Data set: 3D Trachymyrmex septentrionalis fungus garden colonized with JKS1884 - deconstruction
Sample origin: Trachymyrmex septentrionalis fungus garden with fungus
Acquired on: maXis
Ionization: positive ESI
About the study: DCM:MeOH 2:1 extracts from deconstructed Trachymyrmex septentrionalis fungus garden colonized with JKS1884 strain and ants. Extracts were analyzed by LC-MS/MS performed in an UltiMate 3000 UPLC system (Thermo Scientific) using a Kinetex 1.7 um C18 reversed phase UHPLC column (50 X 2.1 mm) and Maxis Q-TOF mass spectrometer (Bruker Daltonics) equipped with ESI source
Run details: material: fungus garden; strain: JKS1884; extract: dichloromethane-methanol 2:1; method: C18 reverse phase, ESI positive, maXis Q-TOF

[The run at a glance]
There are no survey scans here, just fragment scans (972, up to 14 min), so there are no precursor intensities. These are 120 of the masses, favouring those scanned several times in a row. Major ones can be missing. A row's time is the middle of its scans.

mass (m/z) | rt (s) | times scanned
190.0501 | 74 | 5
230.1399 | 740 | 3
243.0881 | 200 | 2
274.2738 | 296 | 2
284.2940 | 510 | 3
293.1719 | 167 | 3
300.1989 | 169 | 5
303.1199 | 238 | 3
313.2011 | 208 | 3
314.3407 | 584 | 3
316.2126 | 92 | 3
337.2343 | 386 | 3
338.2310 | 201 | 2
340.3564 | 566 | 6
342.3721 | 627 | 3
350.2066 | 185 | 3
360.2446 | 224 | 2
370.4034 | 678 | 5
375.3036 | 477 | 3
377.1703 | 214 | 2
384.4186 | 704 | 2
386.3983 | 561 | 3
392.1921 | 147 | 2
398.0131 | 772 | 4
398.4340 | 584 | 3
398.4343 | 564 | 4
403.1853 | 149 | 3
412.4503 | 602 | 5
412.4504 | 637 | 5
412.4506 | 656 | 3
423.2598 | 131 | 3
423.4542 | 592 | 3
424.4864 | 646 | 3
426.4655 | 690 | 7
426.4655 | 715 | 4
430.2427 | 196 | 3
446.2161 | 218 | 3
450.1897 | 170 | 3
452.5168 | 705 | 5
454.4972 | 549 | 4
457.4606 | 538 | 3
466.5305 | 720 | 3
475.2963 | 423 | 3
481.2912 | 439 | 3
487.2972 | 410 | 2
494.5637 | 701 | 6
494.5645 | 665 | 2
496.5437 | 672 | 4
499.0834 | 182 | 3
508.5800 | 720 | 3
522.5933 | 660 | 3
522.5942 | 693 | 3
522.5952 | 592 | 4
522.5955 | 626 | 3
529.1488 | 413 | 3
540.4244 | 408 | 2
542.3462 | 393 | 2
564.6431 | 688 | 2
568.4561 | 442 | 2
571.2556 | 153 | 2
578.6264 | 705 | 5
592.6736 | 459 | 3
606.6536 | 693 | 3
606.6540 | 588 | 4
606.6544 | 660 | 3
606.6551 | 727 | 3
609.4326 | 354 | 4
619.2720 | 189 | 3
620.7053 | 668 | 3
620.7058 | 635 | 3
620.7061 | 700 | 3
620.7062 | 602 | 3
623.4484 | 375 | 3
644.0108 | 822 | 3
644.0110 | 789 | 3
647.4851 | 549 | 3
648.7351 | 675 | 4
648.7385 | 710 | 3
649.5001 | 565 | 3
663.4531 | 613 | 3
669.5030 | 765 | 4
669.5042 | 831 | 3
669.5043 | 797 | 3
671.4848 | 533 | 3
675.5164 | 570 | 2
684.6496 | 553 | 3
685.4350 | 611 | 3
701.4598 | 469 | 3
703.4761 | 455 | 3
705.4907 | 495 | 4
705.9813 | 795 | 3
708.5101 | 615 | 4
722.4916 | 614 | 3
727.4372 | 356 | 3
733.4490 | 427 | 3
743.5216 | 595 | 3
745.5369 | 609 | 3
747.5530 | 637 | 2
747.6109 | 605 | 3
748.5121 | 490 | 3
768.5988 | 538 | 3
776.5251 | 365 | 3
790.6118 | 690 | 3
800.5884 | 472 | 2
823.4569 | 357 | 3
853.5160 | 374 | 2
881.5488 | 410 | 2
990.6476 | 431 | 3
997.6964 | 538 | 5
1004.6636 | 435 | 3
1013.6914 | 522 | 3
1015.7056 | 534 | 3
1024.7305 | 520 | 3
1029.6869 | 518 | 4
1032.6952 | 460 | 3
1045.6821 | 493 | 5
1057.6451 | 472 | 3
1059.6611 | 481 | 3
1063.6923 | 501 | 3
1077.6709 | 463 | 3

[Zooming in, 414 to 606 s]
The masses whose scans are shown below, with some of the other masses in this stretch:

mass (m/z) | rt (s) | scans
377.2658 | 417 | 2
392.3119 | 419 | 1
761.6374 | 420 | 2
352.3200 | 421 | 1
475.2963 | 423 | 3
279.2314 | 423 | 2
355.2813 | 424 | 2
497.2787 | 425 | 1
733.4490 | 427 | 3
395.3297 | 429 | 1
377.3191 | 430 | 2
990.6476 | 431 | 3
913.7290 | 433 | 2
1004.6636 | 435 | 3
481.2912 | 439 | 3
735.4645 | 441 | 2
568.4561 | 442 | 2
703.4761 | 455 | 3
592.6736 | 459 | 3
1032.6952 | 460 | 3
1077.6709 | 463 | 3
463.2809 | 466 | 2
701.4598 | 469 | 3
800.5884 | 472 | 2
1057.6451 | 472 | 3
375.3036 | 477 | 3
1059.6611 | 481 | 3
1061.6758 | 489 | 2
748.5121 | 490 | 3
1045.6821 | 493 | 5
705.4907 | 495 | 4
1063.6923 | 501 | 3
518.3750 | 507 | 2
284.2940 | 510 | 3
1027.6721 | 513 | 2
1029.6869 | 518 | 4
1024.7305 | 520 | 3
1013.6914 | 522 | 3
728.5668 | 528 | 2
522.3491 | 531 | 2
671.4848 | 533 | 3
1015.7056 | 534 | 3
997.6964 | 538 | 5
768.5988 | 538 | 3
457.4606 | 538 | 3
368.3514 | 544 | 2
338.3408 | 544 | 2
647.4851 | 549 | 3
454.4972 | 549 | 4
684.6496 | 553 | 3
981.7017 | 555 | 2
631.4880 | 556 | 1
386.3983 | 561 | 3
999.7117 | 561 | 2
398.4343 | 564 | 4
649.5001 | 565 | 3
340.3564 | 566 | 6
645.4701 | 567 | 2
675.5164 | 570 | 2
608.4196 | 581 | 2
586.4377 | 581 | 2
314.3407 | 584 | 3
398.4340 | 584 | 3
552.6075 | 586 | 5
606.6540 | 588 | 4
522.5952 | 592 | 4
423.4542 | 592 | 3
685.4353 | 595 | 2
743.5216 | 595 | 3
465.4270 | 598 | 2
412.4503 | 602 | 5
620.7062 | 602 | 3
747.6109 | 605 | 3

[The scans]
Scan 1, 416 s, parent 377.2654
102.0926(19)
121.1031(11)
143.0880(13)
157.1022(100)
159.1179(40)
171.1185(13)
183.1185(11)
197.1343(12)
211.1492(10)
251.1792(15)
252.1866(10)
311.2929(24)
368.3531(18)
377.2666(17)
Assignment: Probably MG 18:2, C21H38O4, as [M+Na]+. Another ion of the same compound would help confirm this.

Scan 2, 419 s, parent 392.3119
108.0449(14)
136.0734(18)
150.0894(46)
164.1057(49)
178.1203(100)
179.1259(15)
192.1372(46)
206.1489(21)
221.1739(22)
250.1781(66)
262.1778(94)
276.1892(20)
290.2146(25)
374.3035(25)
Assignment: Neutral losses: H2O to 374.3035. By mass alone: 108.0449 C6H6NO+.

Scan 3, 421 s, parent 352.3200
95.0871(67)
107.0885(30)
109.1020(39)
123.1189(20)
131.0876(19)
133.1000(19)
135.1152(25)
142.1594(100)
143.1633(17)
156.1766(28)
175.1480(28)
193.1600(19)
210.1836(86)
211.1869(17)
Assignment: Ion formula probably C22H42NO2+. This scan alone may not settle the call.

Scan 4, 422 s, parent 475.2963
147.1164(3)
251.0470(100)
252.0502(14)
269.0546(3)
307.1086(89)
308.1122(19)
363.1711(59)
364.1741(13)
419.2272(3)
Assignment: Assigned ions: 307.1086 C16H20O4P+, 251.0470 C12H12O4P+. Likely formula C28H43O4P ([M+H]+, ion C28H44O4P+).

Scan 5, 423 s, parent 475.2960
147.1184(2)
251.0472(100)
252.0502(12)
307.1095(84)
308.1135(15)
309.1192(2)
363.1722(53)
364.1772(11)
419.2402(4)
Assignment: Fragment formulas: 363.1722 C20H28O4P+, 307.1095 C16H20O4P+, 251.0472 C12H12O4P+. Likely formula C28H43O4P ([M+H]+, ion C28H44O4P+). Class: Organic phosphoric acids and derivatives.

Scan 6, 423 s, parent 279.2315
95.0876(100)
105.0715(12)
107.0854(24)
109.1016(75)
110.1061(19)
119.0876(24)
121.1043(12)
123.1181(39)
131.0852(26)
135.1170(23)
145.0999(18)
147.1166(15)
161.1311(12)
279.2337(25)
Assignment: The ion is C18H31O2+. This scan alone may not settle the call.

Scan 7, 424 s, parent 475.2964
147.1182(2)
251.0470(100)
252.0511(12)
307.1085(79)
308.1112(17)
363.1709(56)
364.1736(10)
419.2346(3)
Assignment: Assigned ions: 363.1709 C20H28O4P+, 307.1085 C16H20O4P+, 251.0470 C12H12O4P+. Likely formula C28H43O4P ([M+H]+, ion C28H44O4P+).

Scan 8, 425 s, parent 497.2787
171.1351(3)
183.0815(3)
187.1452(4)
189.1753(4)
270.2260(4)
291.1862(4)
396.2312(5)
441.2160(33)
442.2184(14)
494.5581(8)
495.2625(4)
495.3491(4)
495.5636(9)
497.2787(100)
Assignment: Elutes with scan 4, and the two masses fit one molecule, C28H43O4P, as [M+H]+ there and [M+Na]+ here. That would make the ion C28H43NaO4P+.

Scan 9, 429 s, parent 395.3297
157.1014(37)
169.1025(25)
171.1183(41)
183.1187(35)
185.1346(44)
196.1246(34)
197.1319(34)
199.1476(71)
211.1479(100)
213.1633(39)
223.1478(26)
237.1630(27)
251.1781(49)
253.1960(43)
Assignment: Peaks explained: 253.1960 C19H25+, 211.1479 C16H19+, 199.1476 C15H19+. The ion is C28H43O+.

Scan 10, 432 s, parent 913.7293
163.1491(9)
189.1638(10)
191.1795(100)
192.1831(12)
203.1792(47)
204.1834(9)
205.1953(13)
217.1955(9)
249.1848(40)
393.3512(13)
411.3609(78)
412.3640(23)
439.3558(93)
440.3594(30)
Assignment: Assigned product ions: 439.3558 C30H47O2+, 411.3609 C29H47O+, 203.1792 C15H23+, 191.1795 C14H23+. The ion is C60H97O6+.

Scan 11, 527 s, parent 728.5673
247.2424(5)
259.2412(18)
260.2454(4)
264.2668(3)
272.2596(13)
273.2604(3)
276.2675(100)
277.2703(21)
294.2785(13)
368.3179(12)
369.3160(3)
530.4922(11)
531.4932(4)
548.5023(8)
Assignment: Assigned ions: 294.2785 C19H36NO+, 276.2675 C19H34N+, 272.2596 C16H34NO2+, 259.2412 C19H31+. [M+H]+ of HexCer 35:2;O3, C41H77NO9.

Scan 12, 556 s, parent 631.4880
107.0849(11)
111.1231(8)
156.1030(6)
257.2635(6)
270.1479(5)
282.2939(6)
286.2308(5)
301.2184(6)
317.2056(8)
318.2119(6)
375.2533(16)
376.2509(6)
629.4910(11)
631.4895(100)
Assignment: By mass alone: 156.1030 C8H14NO2+, 107.0849 C8H11+.

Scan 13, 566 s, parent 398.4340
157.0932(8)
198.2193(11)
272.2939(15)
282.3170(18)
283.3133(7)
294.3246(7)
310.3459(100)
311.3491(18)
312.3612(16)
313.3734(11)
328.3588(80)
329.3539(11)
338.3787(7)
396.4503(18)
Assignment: Ion formula probably C26H56NO+. This scan alone may not settle the call.

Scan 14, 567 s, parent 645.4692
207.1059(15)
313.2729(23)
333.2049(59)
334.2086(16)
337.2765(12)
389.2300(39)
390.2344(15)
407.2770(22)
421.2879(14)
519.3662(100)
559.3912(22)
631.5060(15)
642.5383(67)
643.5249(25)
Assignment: Not annotated.

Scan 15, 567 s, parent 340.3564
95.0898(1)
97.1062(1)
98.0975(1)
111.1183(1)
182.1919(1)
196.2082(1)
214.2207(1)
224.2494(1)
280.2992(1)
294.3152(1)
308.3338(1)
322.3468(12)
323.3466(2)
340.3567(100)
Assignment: Neutral losses: H2O to 322.3468. Assigned product ions: 322.3468 C22H44N+, 294.3152 C20H40N+, 280.2992 C19H38N+, 98.0975 C6H12N+. Likely formula C22H45NO ([M+H]+, ion C22H46NO+).
Candidates for C22H45NO [M+H]+, with the chance of each: 2-[[(Z)-icos-11-enyl]amino]ethanol, CCCCCCCCC=CCCCCCCCCCCNCCO 0.28; 3-(nonadec-1-enylamino)propan-1-ol, CCCCCCCCCCCCCCCCCC=CNCCCO 0.06; CCCCCCCCCCCCCCCCC1CCC(O)C(C)N1 (in silico) 0.03; something else 0.63

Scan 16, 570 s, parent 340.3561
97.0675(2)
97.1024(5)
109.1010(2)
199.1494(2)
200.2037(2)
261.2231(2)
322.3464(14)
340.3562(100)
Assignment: Neutral losses: H2O to 322.3464. Assigned ions: 322.3464 C22H44N+, 109.1010 C8H13+. Ion formula probably C22H46NO+.
Candidates for C22H45NO [M+H]+, with the chance of each: Docosanamide, CCCCCCCCCCCCCCCCCCCCCC(N)=O 0.20; 16-(dimethylamino)-3,7,11,15-tetramethylhexadec-2-en-1-ol, CC(=CCO)CCCC(C)CCCC(C)CCCC(C)CN(C)C 0.04; 20-(dimethylamino)icos-11-en-1-ol, CN(C)CCCCCCCCC=CCCCCCCCCCCO 0.04; something else 0.72

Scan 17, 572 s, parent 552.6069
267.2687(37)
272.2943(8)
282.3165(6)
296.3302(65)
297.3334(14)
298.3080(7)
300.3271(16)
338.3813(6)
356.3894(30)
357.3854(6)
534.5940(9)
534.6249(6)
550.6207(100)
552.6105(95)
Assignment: Ion formula probably C37H78NO+.

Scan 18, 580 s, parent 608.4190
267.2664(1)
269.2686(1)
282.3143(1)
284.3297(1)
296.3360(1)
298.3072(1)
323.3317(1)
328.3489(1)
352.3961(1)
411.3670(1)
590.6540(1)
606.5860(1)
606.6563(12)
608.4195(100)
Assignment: Ion formula probably C36H60NNaO3P+. Another ion of the same compound would help confirm this.

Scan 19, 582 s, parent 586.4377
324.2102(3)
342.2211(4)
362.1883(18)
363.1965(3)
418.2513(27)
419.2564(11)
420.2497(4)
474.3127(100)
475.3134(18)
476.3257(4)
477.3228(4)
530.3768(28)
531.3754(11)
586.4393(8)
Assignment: Neutral losses: C4H8 to 530.3768. Fragment formulas: 530.3768 C32H53NO3P+, 474.3127 C28H45NO3P+, 418.2513 C24H37NO3P+, 362.1883 C20H29NO3P+. Likely formula C36H60NO3P ([M+H]+, ion C36H61NO3P+). Class: Benzene and substituted derivatives.
Candidates for C36H60NO3P [M+H]+, with the chance of each: CCCCN(CCCC)P(=O)(Oc1ccc(C(C)(C)C)cc1C(C)(C)C)Oc1ccc(C(C)(C)C)cc1C(C)(C)C (in silico) 0.11; CC(C)(C)c1cc(C(C)(C)C)c(OP(N)(=O)Oc2c(C(C)(C)C)cc(C(C)(C)C)cc2C(C)(C)C)c(C(C)(C)C)c1 (in silico) 0.03; something else 0.86

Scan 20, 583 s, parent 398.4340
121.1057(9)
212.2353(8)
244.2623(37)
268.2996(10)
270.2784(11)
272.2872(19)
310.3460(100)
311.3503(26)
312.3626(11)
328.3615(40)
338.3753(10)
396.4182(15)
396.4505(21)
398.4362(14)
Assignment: Ion formula probably C26H56NO+. This scan alone may not settle the call.

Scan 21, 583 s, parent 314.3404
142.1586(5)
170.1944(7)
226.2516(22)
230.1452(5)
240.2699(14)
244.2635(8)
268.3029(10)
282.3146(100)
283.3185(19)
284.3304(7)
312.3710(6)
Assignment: Neutral losses: CH4O to 282.3146. Fragment formulas: 284.3304 C19H42N+, 282.3146 C19H40N+, 244.2635 C15H34NO+, 240.2699 C16H34N+, 142.1586 C9H20N+. Likely formula C20H43NO ([M+H]+, ion C20H44NO+).

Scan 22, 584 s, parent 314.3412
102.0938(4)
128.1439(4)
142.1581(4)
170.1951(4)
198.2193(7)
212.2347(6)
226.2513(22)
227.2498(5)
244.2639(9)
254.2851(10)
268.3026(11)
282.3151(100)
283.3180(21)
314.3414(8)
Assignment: Neutral losses: CH4O to 282.3151. Tentative formulas, best first: C20H44NO+ 0.45.

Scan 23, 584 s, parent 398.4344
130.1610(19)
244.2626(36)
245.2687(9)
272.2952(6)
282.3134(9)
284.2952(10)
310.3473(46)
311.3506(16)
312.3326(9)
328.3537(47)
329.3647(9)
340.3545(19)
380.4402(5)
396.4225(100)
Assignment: Ion formula probably C26H56NO+. This scan alone may not settle the call.

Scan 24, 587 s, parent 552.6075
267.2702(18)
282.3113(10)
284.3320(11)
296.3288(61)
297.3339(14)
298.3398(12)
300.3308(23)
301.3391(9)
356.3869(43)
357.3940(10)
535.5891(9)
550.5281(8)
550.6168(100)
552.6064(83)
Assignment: Assigned product ions: 284.3320 C19H42N+, 267.2702 C18H35O+. Ion formula probably C37H78NO+.

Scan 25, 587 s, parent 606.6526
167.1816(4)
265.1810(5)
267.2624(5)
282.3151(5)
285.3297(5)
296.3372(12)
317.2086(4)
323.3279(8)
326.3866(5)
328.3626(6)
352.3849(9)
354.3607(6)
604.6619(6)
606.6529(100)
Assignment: No annotation.

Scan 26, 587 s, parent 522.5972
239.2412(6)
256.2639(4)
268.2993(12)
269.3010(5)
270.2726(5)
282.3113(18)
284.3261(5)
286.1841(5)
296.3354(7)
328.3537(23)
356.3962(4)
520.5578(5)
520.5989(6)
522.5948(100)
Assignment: Ion formula probably C36H76N+.

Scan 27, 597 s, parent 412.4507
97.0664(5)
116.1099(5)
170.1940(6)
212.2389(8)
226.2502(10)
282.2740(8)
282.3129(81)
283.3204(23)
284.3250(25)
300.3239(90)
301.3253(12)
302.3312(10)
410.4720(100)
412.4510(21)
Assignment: The ion is C27H58NO+. This scan alone may not settle the call.

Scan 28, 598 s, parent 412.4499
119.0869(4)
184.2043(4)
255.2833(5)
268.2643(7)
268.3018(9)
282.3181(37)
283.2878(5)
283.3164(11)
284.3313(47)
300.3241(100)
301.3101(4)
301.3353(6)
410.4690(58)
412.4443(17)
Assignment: The ion is C27H58NO+. This scan alone may not settle the call.

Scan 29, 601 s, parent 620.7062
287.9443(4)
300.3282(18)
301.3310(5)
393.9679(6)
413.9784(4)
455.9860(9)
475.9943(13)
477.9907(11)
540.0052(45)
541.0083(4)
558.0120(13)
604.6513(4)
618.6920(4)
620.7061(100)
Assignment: Likely inorganic or metal-containing ion.

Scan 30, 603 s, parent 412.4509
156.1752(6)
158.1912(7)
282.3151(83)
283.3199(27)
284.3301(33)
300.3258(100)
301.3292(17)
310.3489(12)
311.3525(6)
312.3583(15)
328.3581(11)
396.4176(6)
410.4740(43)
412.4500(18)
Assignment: Assigned ions: 300.3258 C19H42NO+, 282.3151 C19H40N+. Ion formula probably C27H58NO+.

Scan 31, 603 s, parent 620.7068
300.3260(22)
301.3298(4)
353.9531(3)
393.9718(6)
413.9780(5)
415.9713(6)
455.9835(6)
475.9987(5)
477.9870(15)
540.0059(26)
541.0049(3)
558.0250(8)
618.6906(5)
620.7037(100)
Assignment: Likely inorganic or metal-containing ion. This scan alone may not settle the call.

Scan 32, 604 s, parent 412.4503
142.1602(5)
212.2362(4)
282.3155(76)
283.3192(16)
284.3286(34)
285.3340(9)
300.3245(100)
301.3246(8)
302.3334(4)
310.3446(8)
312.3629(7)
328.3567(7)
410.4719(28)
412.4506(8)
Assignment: The ion is C27H58NO+. This scan alone may not settle the call.

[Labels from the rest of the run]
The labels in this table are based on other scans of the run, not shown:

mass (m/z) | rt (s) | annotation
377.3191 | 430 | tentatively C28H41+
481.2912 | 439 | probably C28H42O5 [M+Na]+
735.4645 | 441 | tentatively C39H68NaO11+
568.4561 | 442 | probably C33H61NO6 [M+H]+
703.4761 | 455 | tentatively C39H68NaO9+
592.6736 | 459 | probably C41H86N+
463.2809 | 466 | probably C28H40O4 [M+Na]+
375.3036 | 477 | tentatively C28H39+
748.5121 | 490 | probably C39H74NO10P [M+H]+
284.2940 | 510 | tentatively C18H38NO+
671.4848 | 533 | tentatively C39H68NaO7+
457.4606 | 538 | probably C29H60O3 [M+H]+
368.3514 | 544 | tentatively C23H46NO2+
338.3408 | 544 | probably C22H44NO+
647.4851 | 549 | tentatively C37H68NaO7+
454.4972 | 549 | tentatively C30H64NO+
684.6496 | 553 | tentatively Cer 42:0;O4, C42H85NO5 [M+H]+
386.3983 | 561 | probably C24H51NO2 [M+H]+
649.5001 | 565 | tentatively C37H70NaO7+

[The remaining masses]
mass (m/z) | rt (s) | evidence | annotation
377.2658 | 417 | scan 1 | likely MG 18:2, C21H38O4 [M+Na]+
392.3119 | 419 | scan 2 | unlabelled
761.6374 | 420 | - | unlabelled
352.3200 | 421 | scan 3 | tentatively C22H42NO2+
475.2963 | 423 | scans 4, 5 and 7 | probably C28H43O4P [M+H]+
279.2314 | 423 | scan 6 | probably C18H31O2+
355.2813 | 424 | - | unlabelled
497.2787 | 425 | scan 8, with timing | probably [M+Na]+ of the molecule that gives 475.2963 (C28H43O4P)
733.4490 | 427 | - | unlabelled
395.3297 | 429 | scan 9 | probably C28H43O+
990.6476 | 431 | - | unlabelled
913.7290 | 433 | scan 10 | C60H97O6+
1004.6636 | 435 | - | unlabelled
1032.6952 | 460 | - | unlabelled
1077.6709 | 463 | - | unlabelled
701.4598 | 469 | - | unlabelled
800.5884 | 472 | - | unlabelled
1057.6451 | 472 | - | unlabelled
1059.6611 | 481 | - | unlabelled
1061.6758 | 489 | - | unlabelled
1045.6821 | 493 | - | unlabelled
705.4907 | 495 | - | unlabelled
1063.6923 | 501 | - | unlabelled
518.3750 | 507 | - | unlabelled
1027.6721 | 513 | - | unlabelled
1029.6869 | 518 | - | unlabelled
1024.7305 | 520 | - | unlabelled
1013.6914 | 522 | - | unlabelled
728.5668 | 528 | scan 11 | HexCer 35:2;O3, C41H77NO9 [M+H]+
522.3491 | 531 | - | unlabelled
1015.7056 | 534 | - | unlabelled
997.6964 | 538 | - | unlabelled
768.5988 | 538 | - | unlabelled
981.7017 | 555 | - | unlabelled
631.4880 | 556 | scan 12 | unlabelled
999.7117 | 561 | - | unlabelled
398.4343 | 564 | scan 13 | tentatively C26H56NO+
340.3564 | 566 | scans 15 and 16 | probably C22H45NO [M+H]+
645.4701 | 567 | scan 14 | unlabelled
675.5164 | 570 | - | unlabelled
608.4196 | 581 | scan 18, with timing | probably [M+Na]+ of the molecule that gives 586.4377 (C36H60NO3P)
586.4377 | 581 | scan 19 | probably C36H60NO3P [M+H]+
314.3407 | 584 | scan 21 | probably C20H43NO [M+H]+
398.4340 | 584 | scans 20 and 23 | tentatively C26H56NO+
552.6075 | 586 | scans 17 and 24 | tentatively C37H78NO+
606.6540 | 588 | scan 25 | unlabelled
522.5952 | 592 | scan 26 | tentatively C36H76N+
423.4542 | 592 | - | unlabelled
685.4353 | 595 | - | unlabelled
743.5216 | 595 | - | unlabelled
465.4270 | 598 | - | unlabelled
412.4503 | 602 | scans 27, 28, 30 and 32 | probably C27H58NO+
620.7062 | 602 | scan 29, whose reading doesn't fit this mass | unlabelled
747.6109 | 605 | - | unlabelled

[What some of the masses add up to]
- At 423 s, 2 masses probably come from one molecule, C28H43O4P: 475.2963 [M+H]+ and 497.2787 [M+Na]+.
- At 581 s, 2 masses probably come from one molecule, C36H60NO3P: 586.4377 [M+H]+ and 608.4196 [M+Na]+.